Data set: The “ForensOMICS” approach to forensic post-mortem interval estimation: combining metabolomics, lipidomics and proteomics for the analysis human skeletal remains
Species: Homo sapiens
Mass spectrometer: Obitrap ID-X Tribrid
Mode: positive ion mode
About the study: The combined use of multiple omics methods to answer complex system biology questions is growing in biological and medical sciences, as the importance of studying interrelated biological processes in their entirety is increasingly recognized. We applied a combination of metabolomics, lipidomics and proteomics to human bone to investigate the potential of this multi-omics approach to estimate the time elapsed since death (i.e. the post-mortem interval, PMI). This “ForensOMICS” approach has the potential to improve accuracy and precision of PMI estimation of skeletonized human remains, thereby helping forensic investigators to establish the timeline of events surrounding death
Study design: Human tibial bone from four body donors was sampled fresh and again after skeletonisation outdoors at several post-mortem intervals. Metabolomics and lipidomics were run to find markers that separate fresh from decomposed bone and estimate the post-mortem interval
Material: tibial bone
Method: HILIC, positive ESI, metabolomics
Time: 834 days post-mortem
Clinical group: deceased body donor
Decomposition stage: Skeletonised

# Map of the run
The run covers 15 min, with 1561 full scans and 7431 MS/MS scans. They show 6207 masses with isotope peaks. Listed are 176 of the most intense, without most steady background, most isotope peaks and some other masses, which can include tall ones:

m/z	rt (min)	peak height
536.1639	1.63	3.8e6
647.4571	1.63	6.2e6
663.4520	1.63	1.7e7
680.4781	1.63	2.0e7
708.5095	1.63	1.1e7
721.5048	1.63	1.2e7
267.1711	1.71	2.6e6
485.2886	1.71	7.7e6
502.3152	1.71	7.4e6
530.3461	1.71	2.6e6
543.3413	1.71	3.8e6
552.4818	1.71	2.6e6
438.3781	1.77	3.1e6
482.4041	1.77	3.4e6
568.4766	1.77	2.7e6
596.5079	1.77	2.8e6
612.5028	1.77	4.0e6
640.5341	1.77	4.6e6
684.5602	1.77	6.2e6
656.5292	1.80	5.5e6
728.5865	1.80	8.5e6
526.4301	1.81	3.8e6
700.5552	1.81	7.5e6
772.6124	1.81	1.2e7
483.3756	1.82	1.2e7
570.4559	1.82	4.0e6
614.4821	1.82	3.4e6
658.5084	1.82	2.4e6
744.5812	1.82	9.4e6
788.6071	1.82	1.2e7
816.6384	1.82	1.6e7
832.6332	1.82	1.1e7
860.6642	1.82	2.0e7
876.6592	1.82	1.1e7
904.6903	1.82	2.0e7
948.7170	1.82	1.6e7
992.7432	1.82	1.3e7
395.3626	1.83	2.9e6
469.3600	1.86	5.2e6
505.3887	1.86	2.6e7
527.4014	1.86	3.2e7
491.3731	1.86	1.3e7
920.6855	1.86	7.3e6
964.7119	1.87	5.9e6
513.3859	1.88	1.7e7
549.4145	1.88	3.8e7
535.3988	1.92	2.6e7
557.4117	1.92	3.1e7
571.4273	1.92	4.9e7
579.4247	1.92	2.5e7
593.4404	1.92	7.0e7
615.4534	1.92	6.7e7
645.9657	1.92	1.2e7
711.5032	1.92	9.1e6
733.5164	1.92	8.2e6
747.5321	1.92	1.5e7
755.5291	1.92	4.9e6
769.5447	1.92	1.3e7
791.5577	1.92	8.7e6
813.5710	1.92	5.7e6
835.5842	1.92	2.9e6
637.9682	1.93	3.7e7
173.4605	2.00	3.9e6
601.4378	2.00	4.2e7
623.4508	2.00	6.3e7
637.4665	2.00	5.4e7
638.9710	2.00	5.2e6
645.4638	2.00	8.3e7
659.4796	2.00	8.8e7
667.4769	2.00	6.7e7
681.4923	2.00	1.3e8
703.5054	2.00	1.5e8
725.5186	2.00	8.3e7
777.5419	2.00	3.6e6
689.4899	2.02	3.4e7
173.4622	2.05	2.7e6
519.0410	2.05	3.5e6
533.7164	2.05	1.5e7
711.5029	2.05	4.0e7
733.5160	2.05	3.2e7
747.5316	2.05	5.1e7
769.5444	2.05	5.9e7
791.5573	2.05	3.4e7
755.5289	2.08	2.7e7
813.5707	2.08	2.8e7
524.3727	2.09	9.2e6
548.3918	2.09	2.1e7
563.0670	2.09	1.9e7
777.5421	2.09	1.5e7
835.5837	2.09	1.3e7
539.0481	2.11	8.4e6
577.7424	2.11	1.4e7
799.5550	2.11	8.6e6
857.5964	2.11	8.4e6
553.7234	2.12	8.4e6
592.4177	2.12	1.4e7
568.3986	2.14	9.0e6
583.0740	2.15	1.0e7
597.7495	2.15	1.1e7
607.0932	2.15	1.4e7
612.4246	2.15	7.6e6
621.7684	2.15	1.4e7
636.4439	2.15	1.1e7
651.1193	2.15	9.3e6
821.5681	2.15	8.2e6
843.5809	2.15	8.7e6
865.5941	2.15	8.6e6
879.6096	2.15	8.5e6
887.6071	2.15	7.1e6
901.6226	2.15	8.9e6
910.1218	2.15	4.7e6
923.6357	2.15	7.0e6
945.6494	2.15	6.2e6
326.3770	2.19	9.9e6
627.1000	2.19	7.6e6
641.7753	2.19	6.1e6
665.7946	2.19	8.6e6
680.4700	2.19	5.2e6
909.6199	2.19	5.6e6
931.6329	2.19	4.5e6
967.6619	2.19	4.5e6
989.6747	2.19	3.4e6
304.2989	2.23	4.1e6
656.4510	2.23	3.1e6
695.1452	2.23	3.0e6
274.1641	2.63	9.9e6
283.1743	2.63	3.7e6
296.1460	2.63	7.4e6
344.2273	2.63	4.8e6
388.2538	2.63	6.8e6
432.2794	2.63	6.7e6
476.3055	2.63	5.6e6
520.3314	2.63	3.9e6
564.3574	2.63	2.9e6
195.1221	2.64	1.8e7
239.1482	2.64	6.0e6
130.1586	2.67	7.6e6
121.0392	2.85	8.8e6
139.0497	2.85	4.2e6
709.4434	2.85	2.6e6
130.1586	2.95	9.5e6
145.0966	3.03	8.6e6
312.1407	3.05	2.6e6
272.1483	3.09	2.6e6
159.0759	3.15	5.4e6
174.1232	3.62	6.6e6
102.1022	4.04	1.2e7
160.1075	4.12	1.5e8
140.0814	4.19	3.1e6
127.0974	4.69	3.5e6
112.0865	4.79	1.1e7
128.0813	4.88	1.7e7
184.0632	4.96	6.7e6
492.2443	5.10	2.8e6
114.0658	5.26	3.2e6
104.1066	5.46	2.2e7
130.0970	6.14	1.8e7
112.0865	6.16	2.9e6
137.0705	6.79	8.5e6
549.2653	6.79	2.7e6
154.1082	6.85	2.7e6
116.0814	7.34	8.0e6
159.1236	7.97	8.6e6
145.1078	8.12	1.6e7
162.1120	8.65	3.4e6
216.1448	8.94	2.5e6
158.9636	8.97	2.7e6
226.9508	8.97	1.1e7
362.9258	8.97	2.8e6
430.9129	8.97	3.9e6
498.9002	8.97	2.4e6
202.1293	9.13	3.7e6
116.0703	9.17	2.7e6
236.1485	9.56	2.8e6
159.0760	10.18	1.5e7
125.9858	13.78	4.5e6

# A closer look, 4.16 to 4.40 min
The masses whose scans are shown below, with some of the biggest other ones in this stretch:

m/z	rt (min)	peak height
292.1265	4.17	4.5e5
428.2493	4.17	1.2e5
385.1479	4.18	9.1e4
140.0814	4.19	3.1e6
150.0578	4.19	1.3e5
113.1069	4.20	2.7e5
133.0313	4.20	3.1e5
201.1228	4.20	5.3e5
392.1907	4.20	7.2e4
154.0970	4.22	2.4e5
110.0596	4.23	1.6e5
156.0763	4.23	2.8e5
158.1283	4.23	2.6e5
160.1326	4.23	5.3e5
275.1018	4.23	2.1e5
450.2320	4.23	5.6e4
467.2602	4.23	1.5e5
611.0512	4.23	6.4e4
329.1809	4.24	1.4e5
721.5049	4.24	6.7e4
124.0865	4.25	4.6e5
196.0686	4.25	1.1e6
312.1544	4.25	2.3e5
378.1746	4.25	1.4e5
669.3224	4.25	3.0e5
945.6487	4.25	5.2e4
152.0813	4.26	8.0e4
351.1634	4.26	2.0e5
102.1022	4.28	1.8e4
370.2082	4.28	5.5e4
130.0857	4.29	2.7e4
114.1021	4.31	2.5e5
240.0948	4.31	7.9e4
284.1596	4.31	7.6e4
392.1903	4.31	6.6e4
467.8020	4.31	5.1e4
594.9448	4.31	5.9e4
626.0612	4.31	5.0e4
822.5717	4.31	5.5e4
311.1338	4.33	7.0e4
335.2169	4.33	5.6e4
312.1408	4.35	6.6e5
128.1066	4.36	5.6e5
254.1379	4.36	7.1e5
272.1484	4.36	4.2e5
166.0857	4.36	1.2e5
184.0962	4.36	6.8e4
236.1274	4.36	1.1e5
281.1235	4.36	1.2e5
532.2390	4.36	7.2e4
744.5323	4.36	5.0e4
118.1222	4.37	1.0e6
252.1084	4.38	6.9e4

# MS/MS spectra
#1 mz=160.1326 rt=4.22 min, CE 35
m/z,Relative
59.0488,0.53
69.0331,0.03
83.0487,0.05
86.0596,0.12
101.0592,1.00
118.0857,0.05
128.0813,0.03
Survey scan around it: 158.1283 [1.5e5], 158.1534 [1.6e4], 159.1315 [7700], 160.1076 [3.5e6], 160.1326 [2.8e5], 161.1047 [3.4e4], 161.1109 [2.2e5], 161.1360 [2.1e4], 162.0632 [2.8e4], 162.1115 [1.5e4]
The ion is C8H18NO2+. May be an in-source fragment. (p = 1.00).
Peak assignments:
118.0857: C5H12NO2+ (loss of C3H6)
101.0592: C5H9O2+ (loss of C3H9N)
86.0596: C4H8NO+ (loss of C4H10O)
83.0487: C5H7O+
59.0488: C3H7O+

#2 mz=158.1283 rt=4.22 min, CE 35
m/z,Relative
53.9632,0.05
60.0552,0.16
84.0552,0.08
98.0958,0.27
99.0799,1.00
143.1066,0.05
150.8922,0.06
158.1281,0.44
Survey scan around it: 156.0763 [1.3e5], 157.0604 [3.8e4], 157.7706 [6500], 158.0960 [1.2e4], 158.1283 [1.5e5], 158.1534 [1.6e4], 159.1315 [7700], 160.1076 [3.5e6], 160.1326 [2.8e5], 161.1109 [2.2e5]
C7H16N3O+; most likely C7H15N3O as [M+H]+. No structure assigned. (p = 0.93).
Ranked candidates for C7H15N3O [M+H]+:
2-(5-oxohexyl)guanidine, CC(=O)CCCCN=C(N)N 0.45
not listed 0.55
Peak assignments:
158.1281: C7H16N3O+ (precursor)
99.0799: C6H11O+ (loss of CH5N3)
98.0958: C6H12N+ (loss of CH4N2O)
84.0552: C3H6N3+ (loss of C4H10O)

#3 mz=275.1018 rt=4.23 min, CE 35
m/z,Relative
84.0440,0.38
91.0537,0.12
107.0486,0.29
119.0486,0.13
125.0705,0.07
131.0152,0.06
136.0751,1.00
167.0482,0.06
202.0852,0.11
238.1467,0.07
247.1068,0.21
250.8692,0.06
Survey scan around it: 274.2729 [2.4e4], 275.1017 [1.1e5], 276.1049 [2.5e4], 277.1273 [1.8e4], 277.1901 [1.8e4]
Best ion formula, uncertain: C14H15N2O4+. (p = 0.81).
Peak assignments:
247.1068: C13H15N2O3+ (loss of CO)
202.0852: C12H12NO2+ (loss of C2H3NO2)
167.0482: C12H7O+
136.0751: C8H10NO+
125.0705: C6H9N2O+
119.0486: C8H7O+
107.0486: C7H7O+
91.0537: C7H7+
84.0440: C4H6NO+

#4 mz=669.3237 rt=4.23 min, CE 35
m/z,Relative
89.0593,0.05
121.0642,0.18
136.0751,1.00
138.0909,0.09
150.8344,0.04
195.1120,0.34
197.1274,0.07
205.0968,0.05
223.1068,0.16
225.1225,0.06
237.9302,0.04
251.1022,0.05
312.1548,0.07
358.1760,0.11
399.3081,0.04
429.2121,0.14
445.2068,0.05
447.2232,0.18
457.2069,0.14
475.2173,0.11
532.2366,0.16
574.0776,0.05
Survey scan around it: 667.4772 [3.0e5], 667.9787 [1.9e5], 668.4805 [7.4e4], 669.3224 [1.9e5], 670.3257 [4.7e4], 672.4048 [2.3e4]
Best ion formula, uncertain: C33H45N6O9+. (p = 0.61).
Ranked candidates for C33H44N6O9 [M+H]+:
CC(C)CC(NC(=O)C1CCC(=O)N1)C(=O)NC(CO)C(=O)NC(Cc1ccc(O)cc1)C(=O)NCC(=O)NCCc1ccc(O)cc1 (in silico) 0.15
not listed 0.85
Peak assignments:
532.2366: C25H34N5O8+
475.2173: C23H31N4O7+
457.2069: C23H29N4O6+
445.2068: C22H29N4O6+
429.2121: C22H29N4O5+
312.1548: C14H22N3O5+
225.1225: C11H17N2O3+
223.1068: C11H15N2O3+
205.0968: C11H13N2O2+
197.1274: C10H17N2O2+
195.1120: C10H15N2O2+
138.0909: C8H12NO+
136.0751: C8H10NO+
121.0642: C8H9O+

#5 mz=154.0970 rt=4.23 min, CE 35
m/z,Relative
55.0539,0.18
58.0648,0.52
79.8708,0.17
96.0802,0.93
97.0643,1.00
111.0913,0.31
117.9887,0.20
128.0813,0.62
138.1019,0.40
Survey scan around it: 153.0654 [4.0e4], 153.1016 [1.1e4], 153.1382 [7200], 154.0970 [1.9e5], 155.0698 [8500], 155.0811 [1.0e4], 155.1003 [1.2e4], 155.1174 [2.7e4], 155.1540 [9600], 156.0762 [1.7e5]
Best ion formula, uncertain: C7H12N3O+. (p = 0.88).
Peak assignments:
128.0813: C5H10N3O+ (loss of C2H2)
111.0913: C6H11N2+ (loss of HNCO)
97.0643: C6H9O+ (loss of CH3N3)
96.0802: C6H10N+ (loss of CH2N2O)
58.0648: C3H8N+ (loss of C4H4N2O)
55.0539: C4H7+ (loss of C3H5N3O)

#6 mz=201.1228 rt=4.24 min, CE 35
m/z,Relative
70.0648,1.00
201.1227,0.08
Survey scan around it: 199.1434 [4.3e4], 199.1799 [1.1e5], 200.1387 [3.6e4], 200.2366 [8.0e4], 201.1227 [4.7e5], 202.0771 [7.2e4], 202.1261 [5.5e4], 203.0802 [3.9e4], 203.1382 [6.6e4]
The ion is C9H17N2O3+. (p = 0.91).
Peak assignments:
201.1227: C9H17N2O3+ (precursor)
70.0648: C4H8N+

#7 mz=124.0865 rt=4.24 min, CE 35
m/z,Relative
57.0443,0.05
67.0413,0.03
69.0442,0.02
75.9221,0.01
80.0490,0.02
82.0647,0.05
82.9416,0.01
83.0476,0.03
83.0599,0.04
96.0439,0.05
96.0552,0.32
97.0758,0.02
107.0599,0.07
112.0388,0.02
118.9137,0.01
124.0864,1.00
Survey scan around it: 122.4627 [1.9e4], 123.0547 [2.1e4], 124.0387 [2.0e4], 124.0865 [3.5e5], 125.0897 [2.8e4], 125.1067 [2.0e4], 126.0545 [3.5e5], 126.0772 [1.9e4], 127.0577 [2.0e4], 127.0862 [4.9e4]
The ion is C6H10N3+. (p = 1.00).
Peak assignments:
124.0864: C6H10N3+ (precursor)
107.0599: C6H7N2+ (loss of NH3)
97.0758: C5H9N2+ (loss of HCN)
96.0552: C4H6N3+ (loss of C2H4)
83.0599: C4H7N2+ (loss of C2H3N)
82.0647: C5H8N+ (loss of CH2N2)
80.0490: C5H6N+ (loss of CH4N2)
69.0442: C3H5N2+ (loss of C3H5N)
57.0443: C2H5N2+ (loss of C4H5N)

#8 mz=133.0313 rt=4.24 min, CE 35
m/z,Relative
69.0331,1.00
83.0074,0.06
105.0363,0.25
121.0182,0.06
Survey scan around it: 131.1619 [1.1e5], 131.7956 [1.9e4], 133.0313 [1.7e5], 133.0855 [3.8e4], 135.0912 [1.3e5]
The ion is C5H9O2S+. (p = 0.97).
Peak assignments:
105.0363: C4H9OS+ (loss of CO)
69.0331: C4H5O+ (loss of CH4OS)

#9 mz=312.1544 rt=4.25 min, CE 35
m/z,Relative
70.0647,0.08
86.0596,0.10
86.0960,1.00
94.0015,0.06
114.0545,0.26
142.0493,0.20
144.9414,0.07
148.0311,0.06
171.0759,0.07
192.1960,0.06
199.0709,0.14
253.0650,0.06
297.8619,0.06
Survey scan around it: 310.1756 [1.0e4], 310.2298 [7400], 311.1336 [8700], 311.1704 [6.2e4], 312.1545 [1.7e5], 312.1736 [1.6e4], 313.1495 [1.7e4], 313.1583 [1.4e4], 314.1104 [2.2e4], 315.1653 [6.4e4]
Best ion formula, uncertain: C14H22N3O5+. (p = 0.85).
Peak assignments:
199.0709: C8H11N2O4+
171.0759: C7H11N2O3+
142.0493: C6H8NO3+
114.0545: C5H8NO2+
86.0960: C5H12N+
86.0596: C4H8NO+
70.0647: C4H8N+

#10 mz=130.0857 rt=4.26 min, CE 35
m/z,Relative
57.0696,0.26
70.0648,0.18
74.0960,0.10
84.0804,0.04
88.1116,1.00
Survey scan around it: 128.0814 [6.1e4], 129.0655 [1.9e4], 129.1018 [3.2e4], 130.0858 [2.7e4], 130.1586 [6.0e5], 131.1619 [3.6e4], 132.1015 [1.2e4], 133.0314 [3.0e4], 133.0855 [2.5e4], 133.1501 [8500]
C6H12NO2+; most likely C6H11NO2 as [M+H]+. No structure assigned. The spectrum may be mixed.

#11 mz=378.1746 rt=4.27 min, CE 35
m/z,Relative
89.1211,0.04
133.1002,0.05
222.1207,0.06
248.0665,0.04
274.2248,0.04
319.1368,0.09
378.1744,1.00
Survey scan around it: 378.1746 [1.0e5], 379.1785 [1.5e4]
Best ion formula, uncertain: C16H28NO9+. This scan alone may not settle the call. (p = 0.74).
Peak assignments:
378.1744: C16H28NO9+ (precursor)
319.1368: C14H23O8+ (loss of C2H5NO)
248.0665: C13H12O5+•
133.1002: C10H13+

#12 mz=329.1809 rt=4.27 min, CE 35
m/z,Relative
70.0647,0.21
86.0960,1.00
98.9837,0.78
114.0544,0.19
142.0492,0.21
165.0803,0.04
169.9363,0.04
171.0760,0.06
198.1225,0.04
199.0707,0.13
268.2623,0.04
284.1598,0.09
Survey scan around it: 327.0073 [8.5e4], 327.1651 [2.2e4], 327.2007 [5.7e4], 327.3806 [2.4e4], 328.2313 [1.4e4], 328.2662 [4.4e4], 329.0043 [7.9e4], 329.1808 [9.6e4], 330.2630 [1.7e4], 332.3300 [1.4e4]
Best ion formula, uncertain: C14H25N4O5+. Another ion of the same compound would help confirm this. (p = 0.85).
Peak assignments:
284.1598: C13H22N3O4+ (loss of CH3NO)
199.0707: C8H11N2O4+
171.0760: C7H11N2O3+
142.0492: C6H8NO3+
114.0544: C5H8NO2+
86.0960: C5H12N+
70.0647: C4H8N+

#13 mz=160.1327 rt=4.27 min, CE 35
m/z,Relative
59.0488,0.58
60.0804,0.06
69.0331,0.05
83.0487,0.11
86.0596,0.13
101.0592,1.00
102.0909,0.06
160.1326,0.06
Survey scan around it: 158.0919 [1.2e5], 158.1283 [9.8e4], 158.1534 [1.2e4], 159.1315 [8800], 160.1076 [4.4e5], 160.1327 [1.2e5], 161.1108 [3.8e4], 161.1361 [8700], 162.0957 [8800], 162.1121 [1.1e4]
The ion is C8H18NO2+. (p = 1.00).
Peak assignments:
160.1326: C8H18NO2+ (precursor)
102.0909: C5H12NO+ (loss of C3H6O)
101.0592: C5H9O2+ (loss of C3H9N)
86.0596: C4H8NO+ (loss of C4H10O)
83.0487: C5H7O+
69.0331: C4H5O+
60.0804: C3H10N+
59.0488: C3H7O+

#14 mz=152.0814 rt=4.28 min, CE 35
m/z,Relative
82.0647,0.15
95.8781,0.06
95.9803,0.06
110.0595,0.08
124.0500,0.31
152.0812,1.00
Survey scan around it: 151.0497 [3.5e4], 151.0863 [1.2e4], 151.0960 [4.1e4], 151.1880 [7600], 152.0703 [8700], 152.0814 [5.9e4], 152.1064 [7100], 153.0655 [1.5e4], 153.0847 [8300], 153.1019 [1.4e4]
The ion is C7H10N3O+. (p = 0.99).
Ranked candidates for C7H9N3O [M+H]+:
2-amino-5-cyclopropyl-1H-pyrimidin-6-one, Nc1ncc(C2CC2)c(=O)[nH]1 0.18
not listed 0.82
Peak assignments:
152.0812: C7H10N3O+ (precursor)
124.0500: C5H6N3O+ (loss of C2H4)
110.0595: C6H8NO+ (loss of CH2N2)
82.0647: C5H8N+ (loss of C2H2N2O)

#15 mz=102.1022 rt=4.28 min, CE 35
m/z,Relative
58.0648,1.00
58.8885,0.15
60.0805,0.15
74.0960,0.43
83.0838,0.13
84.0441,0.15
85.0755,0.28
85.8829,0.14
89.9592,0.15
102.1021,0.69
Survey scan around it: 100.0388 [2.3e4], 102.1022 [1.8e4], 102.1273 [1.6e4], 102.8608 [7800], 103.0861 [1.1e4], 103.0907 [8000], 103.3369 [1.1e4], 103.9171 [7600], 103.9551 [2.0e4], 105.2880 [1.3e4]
C4H12N3+; most likely C4H11N3 as [M+H]+. No structure assigned. (p = 0.91). Class: Organonitrogen compounds.
Ranked candidates for C4H11N3 [M+H]+:
2-propylguanidine, CCCN=C(N)N 0.08
N-amino-N'-propylmethanimidamide, CCCN=CNN 0.04
not listed 0.88
Peak assignments:
102.1021: C4H12N3+ (precursor)
85.0755: C4H9N2+ (loss of NH3)
60.0805: C3H10N+ (loss of CH2N2)
58.0648: C3H8N+ (loss of CH4N2)

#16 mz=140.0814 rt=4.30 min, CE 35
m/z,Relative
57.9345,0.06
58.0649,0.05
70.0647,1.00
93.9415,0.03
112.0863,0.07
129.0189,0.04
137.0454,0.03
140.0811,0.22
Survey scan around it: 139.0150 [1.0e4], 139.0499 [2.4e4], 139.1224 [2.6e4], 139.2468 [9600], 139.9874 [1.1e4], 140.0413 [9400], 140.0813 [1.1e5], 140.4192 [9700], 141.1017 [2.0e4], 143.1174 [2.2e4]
The ion is C6H10N3O+. This scan alone may not settle the call. (p = 0.96).
Peak assignments:
140.0811: C6H10N3O+ (precursor)
112.0863: C5H10N3+ (loss of CO)
70.0647: C4H8N+ (loss of C2H2N2O)
58.0649: C3H8N+ (loss of C3H2N2O)

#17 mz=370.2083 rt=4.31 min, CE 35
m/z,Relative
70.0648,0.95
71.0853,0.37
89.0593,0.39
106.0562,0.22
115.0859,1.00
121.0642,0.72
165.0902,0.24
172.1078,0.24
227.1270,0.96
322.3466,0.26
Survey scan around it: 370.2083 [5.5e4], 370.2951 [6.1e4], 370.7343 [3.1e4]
Formula: undetermined. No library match. The spectrum may be mixed.

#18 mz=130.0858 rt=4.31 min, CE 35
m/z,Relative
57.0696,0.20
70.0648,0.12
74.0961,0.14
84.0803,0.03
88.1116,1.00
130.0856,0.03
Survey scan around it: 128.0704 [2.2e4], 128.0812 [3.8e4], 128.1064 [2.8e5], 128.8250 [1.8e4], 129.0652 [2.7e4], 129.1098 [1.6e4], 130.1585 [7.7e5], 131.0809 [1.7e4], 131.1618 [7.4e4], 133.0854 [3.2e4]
The ion is C6H12NO2+.

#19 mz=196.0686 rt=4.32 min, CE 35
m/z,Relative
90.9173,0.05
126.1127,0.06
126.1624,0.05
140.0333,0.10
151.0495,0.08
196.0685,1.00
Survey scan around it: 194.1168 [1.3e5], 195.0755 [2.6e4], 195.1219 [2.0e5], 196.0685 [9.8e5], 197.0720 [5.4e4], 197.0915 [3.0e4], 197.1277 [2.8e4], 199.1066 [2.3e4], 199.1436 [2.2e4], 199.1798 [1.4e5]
The ion is C6H11N3NaO3+. Another ion of the same compound would help confirm this.

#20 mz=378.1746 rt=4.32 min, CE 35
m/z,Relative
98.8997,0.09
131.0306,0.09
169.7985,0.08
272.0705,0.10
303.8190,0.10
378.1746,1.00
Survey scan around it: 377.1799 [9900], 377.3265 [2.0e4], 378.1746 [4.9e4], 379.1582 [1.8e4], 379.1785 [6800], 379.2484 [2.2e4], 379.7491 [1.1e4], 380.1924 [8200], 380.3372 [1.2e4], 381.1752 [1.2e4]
Best ion formula, uncertain: C16H28NO9+. This scan alone may not settle the call.

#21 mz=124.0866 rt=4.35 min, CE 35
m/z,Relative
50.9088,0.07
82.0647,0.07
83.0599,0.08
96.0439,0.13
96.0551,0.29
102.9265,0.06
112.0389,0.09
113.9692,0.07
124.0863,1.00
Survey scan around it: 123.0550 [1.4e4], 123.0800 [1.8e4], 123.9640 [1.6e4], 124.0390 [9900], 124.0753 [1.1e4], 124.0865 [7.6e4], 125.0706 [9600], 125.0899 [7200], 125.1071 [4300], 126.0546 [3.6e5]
C6H10N3+; most likely C6H9N3 as [M+H]+. No structure assigned. This scan alone may not settle the call. (p = 0.73).
Ranked candidates for C6H9N3 [M+H]+:
3,3'-Iminobispropanenitrile, N#CCCNCCC#N 0.32
2,5-dimethylpyrimidin-4-amine, Cc1ncc(C)c(N)n1 0.07
1,2,3,4-tetrahydroimidazo[1,5-a]pyrimidine, c1ncn2c1NCCC2 0.06
not listed 0.55
Peak assignments:
124.0863: C6H10N3+ (precursor)
96.0551: C4H6N3+ (loss of C2H4)
83.0599: C4H7N2+ (loss of C2H3N)
82.0647: C5H8N+ (loss of CH2N2)

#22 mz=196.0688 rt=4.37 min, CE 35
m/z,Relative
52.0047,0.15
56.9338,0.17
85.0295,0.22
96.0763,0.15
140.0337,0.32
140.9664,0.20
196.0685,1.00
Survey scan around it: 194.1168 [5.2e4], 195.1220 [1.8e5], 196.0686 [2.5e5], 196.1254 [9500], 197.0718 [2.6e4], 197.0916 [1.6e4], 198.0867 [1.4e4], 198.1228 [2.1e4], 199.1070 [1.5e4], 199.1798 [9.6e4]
Best ion formula, uncertain: C6H11N3NaO3+. Another ion of the same compound would help confirm this.

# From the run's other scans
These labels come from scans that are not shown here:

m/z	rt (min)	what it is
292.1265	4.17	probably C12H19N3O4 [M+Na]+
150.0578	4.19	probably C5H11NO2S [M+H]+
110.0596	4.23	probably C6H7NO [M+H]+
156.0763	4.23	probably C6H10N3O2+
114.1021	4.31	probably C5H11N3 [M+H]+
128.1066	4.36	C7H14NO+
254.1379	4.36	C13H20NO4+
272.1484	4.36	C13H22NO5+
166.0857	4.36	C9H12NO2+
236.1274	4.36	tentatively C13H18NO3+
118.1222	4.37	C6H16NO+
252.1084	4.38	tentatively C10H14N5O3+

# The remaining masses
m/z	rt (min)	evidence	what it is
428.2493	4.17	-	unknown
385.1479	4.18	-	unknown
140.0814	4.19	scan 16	probably C6H10N3O+
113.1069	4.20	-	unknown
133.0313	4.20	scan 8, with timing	probably [M+H-NH3]+ of the molecule that gives 150.0578 (C5H11NO2S)
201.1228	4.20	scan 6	C9H17N2O3+
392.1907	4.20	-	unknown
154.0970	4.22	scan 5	tentatively C7H12N3O+
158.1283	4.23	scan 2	probably C7H15N3O [M+H]+
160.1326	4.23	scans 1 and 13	C8H18NO2+
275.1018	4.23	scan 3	tentatively C14H15N2O4+
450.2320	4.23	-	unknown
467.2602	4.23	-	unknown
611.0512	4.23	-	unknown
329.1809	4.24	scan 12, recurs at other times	tentatively C14H25N4O5+ (perhaps background, or a peak's tail)
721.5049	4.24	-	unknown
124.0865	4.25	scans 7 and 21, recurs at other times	probably C6H9N3 [M+H]+ (perhaps background, or a peak's tail)
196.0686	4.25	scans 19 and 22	probably C6H11N3NaO3+
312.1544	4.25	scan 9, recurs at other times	tentatively C14H22N3O5+ (perhaps background, or a peak's tail)
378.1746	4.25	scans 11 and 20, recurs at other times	tentatively C16H28NO9+ (perhaps background, or a peak's tail)
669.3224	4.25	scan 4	tentatively C33H45N6O9+
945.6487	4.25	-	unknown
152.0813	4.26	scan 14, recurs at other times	C7H10N3O+ (perhaps background, or a peak's tail)
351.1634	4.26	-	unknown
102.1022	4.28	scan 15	probably C4H11N3 [M+H]+
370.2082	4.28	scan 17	unknown
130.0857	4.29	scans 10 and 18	probably C6H11NO2 [M+H]+ (the spectrum may be mixed)
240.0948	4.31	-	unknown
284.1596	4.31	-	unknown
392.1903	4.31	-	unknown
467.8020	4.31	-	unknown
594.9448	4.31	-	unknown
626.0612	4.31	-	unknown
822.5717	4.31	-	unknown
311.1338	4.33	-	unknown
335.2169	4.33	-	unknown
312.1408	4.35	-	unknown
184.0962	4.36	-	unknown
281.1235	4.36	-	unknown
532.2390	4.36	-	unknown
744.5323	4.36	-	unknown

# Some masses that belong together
- At 4.19 min, 2 masses probably come from one molecule, C5H11NO2S: 150.0578 [M+H]+ and 133.0313 [M+H-NH3]+.